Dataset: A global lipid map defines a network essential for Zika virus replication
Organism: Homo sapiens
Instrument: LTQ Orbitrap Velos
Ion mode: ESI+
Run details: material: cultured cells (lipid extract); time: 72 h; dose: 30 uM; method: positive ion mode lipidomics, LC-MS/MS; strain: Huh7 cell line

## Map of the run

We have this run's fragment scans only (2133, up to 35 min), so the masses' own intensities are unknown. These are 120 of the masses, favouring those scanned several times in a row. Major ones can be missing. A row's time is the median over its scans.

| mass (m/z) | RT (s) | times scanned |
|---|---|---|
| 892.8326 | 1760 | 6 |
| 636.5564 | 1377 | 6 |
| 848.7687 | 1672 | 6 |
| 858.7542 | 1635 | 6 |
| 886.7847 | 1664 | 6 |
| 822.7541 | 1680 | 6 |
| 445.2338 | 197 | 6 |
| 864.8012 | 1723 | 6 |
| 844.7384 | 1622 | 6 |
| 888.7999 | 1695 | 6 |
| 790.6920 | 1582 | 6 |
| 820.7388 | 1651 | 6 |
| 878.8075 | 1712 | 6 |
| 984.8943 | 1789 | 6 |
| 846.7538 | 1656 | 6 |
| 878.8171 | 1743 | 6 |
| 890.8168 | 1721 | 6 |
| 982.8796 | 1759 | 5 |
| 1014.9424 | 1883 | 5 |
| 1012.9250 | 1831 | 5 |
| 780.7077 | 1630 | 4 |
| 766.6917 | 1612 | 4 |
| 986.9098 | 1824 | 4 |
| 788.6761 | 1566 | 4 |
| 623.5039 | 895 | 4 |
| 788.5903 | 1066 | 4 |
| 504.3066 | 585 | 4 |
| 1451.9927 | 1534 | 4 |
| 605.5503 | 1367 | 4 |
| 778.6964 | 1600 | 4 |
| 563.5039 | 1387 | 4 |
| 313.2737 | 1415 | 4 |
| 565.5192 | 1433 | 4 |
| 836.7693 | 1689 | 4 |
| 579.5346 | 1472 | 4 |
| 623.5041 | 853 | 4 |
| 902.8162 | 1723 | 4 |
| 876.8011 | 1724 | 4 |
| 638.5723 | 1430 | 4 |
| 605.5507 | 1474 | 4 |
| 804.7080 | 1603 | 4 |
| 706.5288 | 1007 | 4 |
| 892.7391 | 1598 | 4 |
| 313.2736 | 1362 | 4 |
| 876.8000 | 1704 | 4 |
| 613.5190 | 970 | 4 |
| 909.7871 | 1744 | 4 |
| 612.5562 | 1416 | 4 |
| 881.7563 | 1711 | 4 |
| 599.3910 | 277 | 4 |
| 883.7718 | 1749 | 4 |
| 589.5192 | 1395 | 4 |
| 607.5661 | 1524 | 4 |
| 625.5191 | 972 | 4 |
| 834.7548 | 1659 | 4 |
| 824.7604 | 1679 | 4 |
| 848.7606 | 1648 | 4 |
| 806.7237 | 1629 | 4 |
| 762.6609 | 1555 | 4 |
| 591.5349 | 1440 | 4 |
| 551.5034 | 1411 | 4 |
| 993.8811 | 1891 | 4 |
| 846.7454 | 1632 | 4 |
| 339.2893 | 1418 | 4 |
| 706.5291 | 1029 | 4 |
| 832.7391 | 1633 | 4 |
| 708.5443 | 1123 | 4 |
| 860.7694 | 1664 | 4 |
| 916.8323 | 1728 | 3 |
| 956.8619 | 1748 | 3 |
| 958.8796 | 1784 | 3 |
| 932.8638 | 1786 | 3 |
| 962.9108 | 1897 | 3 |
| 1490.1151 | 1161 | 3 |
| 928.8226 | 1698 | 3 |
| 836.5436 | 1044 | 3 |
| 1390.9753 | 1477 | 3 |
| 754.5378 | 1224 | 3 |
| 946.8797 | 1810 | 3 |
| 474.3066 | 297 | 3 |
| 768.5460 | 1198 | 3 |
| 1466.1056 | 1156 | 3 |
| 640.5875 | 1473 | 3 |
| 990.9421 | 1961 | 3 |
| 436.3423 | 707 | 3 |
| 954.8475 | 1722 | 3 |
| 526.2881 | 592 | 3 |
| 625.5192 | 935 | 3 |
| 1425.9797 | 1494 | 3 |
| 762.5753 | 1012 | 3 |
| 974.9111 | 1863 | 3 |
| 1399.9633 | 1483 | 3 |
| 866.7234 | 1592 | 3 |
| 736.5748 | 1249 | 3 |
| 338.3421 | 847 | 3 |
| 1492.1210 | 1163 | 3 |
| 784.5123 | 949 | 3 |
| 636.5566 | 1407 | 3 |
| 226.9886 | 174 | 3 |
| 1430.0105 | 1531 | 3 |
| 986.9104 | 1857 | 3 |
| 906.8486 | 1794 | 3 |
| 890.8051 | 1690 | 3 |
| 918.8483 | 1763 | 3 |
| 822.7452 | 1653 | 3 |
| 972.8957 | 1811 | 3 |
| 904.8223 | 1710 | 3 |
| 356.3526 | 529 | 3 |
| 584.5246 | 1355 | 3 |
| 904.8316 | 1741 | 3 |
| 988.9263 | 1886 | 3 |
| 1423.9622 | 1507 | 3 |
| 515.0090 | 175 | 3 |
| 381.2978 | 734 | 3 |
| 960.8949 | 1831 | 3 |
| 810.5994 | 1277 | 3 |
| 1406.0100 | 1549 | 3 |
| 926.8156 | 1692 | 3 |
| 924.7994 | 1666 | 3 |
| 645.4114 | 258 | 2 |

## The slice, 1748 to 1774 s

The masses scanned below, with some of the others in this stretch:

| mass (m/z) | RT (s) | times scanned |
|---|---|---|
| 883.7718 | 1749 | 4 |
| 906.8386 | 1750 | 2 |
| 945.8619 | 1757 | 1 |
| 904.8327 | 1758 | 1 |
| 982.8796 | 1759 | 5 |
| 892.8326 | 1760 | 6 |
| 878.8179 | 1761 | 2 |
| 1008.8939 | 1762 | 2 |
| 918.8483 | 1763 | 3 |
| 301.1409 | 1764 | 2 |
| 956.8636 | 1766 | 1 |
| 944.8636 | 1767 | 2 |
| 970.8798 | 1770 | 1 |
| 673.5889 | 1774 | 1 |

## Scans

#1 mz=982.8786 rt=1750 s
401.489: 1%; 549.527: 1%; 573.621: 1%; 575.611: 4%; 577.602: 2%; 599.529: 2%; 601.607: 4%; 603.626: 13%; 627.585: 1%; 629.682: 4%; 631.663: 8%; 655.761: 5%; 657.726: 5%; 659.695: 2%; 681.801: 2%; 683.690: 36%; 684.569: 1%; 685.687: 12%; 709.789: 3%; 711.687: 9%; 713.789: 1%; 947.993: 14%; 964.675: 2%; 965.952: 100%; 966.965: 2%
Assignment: Tentative composition C63H116NO6+. Some main peaks are unassigned, so the spectrum may be mixed.

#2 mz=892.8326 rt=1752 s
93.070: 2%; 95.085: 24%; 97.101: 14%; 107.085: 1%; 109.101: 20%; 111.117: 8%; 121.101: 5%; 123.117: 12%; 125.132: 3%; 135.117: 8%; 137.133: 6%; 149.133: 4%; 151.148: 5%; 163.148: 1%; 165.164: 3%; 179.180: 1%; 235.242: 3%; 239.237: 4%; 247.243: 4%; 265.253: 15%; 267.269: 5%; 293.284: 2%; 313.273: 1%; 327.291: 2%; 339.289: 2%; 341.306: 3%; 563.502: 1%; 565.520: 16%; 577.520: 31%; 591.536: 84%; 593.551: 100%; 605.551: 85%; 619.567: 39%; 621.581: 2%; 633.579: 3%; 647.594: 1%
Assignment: Lipid: TG 53:1 (C56H106O6, [M+NH4]+). Sum composition; the individual chains are not resolved.
Peaks:
- 619.567 C40H75O4+
- 605.551 C39H73O4+
- 593.551 C38H73O4+
- 591.536 C38H71O4+
- 577.520 C37H69O4+
- 565.520 C36H69O4+
- 267.269 C18H35O+
- 265.253 C18H33O+
- 247.243 C18H31+
- 239.237 C16H31O+
- 151.148 C11H19+
- 137.133 C10H17+
- 135.117 C10H15+
- 123.117 C9H15+
- 121.101 C9H13+
- 111.117 C8H15+
- 109.101 C8H13+
- 97.101 C7H13+
- 95.085 C7H11+

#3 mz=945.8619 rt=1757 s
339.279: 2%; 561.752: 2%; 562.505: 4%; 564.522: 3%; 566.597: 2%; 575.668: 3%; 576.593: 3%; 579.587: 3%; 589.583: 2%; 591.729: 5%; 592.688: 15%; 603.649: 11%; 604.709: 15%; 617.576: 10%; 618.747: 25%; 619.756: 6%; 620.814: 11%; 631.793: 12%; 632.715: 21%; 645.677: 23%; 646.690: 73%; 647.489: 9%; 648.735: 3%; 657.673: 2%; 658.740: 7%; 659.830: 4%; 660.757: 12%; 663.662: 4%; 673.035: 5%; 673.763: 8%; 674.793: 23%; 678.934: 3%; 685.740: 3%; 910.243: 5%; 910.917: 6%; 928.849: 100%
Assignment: Tentative composition C59H113N2O6+. Another ion of the same compound would help confirm this.

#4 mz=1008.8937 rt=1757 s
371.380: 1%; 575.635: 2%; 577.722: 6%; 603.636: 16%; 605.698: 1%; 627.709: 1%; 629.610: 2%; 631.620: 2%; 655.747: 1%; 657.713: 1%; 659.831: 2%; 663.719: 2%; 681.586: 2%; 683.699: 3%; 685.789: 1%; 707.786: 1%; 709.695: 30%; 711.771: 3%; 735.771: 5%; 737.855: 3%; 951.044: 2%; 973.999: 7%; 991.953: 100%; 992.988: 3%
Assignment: Tentative composition C65H118NO6+. Some main peaks are unassigned, so the spectrum may be mixed.

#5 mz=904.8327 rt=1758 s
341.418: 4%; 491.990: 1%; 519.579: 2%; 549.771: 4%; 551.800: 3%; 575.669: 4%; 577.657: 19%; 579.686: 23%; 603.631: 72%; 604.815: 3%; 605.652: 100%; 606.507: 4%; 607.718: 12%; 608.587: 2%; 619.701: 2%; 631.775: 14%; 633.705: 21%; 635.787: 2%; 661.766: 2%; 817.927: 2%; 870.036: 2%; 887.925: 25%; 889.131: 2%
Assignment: Tentative composition C57H110NO6+.

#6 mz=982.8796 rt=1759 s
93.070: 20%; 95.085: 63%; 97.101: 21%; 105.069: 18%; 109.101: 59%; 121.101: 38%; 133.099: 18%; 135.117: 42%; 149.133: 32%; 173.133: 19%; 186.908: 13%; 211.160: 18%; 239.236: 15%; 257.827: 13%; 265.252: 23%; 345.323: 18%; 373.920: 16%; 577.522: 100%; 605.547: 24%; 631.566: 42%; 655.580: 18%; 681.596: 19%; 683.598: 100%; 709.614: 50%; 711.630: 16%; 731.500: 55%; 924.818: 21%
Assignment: Composition C63H116NO6+; not identified further. Class: Glycerolipids.
Peaks:
- 924.818 C60H108O6+•
- 711.630 C47H83O4+
- 709.614 C47H81O4+
- 683.598 C45H79O4+
- 631.566 C41H75O4+
- 265.252 C18H33O+
- 239.236 C16H31O+
- 173.133 C13H17+
- 149.133 C11H17+
- 135.117 C10H15+
- 121.101 C9H13+
- 109.101 C8H13+
- 105.069 C8H9+
- 97.101 C7H13+
- 95.085 C7H11+
- 93.070 C7H9+

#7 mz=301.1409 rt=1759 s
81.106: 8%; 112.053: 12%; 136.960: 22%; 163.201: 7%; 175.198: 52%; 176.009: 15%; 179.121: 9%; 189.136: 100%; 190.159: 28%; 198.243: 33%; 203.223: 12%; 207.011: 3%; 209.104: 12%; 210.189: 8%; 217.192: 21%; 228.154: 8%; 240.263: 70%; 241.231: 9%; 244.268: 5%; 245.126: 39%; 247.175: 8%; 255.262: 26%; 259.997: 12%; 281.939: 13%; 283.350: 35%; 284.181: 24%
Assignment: Tentative composition C16H22NaO4+. This scan alone may not settle the call. Some main peaks are unassigned, so the spectrum may be mixed.

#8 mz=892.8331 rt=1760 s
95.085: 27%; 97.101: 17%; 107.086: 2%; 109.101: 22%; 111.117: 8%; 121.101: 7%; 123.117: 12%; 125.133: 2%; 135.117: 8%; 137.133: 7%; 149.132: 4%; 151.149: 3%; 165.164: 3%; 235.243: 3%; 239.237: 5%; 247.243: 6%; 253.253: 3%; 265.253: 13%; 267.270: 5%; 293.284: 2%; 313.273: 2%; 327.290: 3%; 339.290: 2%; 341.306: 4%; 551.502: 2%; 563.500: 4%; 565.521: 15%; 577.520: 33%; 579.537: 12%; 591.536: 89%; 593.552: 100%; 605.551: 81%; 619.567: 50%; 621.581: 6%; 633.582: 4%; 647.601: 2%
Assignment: triacylglycerol; TG 53:1; C56H106O6; [M+NH4]+.
Peaks:
- 633.582 C41H77O4+
- 621.581 C40H77O4+
- 619.567 C40H75O4+
- 605.551 C39H73O4+
- 593.552 C38H73O4+
- 591.536 C38H71O4+
- 579.537 C37H71O4+
- 577.520 C37H69O4+
- 565.521 C36H69O4+
- 267.270 C18H35O+
- 265.253 C18H33O+
- 247.243 C18H31+
- 239.237 C16H31O+
- 149.132 C11H17+
- 137.133 C10H17+
- 135.117 C10H15+
- 123.117 C9H15+
- 121.101 C9H13+
- 111.117 C8H15+
- 109.101 C8H13+
- 97.101 C7H13+
- 95.085 C7H11+

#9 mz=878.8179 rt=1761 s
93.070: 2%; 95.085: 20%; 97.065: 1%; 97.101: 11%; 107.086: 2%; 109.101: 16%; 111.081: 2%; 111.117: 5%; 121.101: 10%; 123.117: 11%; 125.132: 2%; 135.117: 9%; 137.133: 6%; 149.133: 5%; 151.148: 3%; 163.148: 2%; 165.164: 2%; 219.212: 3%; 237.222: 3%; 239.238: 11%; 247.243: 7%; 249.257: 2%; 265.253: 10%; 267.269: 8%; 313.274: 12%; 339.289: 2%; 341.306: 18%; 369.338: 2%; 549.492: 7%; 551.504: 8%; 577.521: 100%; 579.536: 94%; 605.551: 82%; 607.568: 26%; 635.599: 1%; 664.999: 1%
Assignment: triacylglycerol; TG 52:1; C55H104O6; [M+NH4]+.
Peaks:
- 607.568 C39H75O4+
- 605.551 C39H73O4+
- 579.536 C37H71O4+
- 577.521 C37H69O4+
- 551.504 C35H67O4+
- 341.306 C21H41O3+
- 313.274 C19H37O3+
- 267.269 C18H35O+
- 265.253 C18H33O+
- 247.243 C18H31+
- 239.238 C16H31O+
- 149.133 C11H17+
- 137.133 C10H17+
- 135.117 C10H15+
- 123.117 C9H15+
- 121.101 C9H13+
- 111.117 C8H15+
- 109.101 C8H13+
- 97.101 C7H13+
- 95.085 C7H11+

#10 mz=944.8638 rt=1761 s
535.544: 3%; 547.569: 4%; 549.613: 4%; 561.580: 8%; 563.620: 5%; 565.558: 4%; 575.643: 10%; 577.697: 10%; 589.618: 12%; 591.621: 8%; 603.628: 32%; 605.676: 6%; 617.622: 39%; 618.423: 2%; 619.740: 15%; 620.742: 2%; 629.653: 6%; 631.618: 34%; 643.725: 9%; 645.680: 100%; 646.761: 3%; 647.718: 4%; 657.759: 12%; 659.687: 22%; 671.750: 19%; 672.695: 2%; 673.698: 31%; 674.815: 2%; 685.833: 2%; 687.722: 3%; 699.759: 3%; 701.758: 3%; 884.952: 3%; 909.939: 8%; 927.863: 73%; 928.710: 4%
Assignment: Composition C60H114NO6+; not identified further. Class: Glycerolipids.
Peaks:
- 927.863 C60H113NO5+•
- 617.622 C42H81O2+
- 565.558 C37H73O3+

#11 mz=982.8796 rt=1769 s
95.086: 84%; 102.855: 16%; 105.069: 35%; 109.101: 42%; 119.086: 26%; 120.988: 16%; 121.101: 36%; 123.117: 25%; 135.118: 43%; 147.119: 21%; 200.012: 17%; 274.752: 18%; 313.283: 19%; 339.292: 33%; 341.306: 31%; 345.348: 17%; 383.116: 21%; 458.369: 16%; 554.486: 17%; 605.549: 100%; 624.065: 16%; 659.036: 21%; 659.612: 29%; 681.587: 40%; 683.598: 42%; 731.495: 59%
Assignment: Composition C63H116NO6+; not identified further. Class: Glycerolipids.
Peaks:
- 683.598 C45H79O4+
- 605.549 C39H73O4+
- 341.306 C21H41O3+
- 339.292 C24H37N+•
- 135.118 C10H15+
- 123.117 C9H15+
- 121.101 C9H13+
- 119.086 C9H11+
- 109.101 C8H13+
- 95.086 C7H11+

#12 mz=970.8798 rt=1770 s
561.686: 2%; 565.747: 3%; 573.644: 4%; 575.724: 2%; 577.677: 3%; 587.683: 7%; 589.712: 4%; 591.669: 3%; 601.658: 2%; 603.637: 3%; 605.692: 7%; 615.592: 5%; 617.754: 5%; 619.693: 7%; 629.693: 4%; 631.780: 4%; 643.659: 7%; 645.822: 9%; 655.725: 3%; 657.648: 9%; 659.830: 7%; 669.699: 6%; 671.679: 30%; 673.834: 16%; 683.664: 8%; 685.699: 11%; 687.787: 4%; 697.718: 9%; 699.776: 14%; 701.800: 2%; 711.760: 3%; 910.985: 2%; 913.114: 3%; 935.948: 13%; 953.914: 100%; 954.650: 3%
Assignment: Tentative composition C62H116NO6+. Some main peaks are unassigned, so the spectrum may be mixed.

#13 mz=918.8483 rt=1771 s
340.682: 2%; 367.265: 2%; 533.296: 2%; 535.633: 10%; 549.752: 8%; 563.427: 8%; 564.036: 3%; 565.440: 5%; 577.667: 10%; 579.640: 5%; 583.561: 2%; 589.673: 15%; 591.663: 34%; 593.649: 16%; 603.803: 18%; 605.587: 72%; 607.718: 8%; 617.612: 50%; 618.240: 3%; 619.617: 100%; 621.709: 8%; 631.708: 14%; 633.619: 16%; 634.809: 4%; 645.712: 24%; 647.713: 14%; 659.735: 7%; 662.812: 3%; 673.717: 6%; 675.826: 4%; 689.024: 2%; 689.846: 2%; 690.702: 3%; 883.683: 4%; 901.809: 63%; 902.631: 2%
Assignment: Tentative composition C58H112NO6+.

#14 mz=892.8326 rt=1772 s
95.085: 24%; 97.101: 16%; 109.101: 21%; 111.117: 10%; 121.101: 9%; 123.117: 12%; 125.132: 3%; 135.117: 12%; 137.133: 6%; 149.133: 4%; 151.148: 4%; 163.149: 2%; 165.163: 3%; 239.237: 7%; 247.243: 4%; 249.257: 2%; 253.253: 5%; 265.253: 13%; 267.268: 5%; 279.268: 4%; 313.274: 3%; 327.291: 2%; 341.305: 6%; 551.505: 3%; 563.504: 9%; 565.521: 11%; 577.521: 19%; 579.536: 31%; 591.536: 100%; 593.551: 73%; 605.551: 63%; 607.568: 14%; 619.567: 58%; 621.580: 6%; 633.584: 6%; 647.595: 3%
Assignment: Level 3: TG 53:1 | C56H106O6 | [M+NH4]+. Only the total of carbons and double bonds is known.
Peaks:
- 633.584 C41H77O4+
- 621.580 C40H77O4+
- 619.567 C40H75O4+
- 607.568 C39H75O4+
- 605.551 C39H73O4+
- 593.551 C38H73O4+
- 591.536 C38H71O4+
- 579.536 C37H71O4+
- 577.521 C37H69O4+
- 565.521 C36H69O4+
- 563.504 C36H67O4+
- 341.305 C21H41O3+
- 279.268 C19H35O+
- 267.268 C18H35O+
- 265.253 C18H33O+
- 253.253 C17H33O+
- 239.237 C16H31O+
- 151.148 C11H19+
- 137.133 C10H17+
- 135.117 C10H15+
- 123.117 C9H15+
- 121.101 C9H13+
- 111.117 C8H15+
- 109.101 C8H13+
- 97.101 C7H13+
- 95.085 C7H11+

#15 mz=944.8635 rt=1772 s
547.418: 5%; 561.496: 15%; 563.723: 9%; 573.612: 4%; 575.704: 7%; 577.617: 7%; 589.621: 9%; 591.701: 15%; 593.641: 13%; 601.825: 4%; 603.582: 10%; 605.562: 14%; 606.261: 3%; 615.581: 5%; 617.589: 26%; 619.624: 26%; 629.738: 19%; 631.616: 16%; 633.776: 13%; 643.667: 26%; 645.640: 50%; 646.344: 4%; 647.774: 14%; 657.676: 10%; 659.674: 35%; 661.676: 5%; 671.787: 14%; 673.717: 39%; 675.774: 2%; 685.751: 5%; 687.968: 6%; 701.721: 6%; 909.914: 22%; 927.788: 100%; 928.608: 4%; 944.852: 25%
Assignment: Tentative composition C60H114NO6+.

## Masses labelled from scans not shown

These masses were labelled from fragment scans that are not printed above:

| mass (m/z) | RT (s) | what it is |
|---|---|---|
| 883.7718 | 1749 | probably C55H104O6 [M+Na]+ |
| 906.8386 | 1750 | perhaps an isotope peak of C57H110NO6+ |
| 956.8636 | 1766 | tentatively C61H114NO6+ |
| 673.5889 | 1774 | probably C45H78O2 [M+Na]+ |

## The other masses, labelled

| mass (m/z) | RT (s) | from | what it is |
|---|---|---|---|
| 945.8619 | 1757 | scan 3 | tentatively C59H113N2O6+ |
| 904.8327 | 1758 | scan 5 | tentatively C57H110NO6+ |
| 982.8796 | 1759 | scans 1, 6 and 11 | tentatively C63H116NO6+ (the spectrum may be mixed) |
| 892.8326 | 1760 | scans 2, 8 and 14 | TG 53:1, C56H106O6 [M+NH4]+ |
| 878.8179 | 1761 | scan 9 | TG 52:1, C55H104O6 [M+NH4]+ |
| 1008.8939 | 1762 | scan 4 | tentatively C65H118NO6+ (the spectrum may be mixed) |
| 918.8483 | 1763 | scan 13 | tentatively C58H112NO6+ |
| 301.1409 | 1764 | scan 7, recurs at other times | tentatively C16H22NaO4+ (the spectrum may be mixed) (perhaps background, or a peak's tail) |
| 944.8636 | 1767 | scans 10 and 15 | C60H114NO6+ |
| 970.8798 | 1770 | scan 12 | tentatively C62H116NO6+ (the spectrum may be mixed) |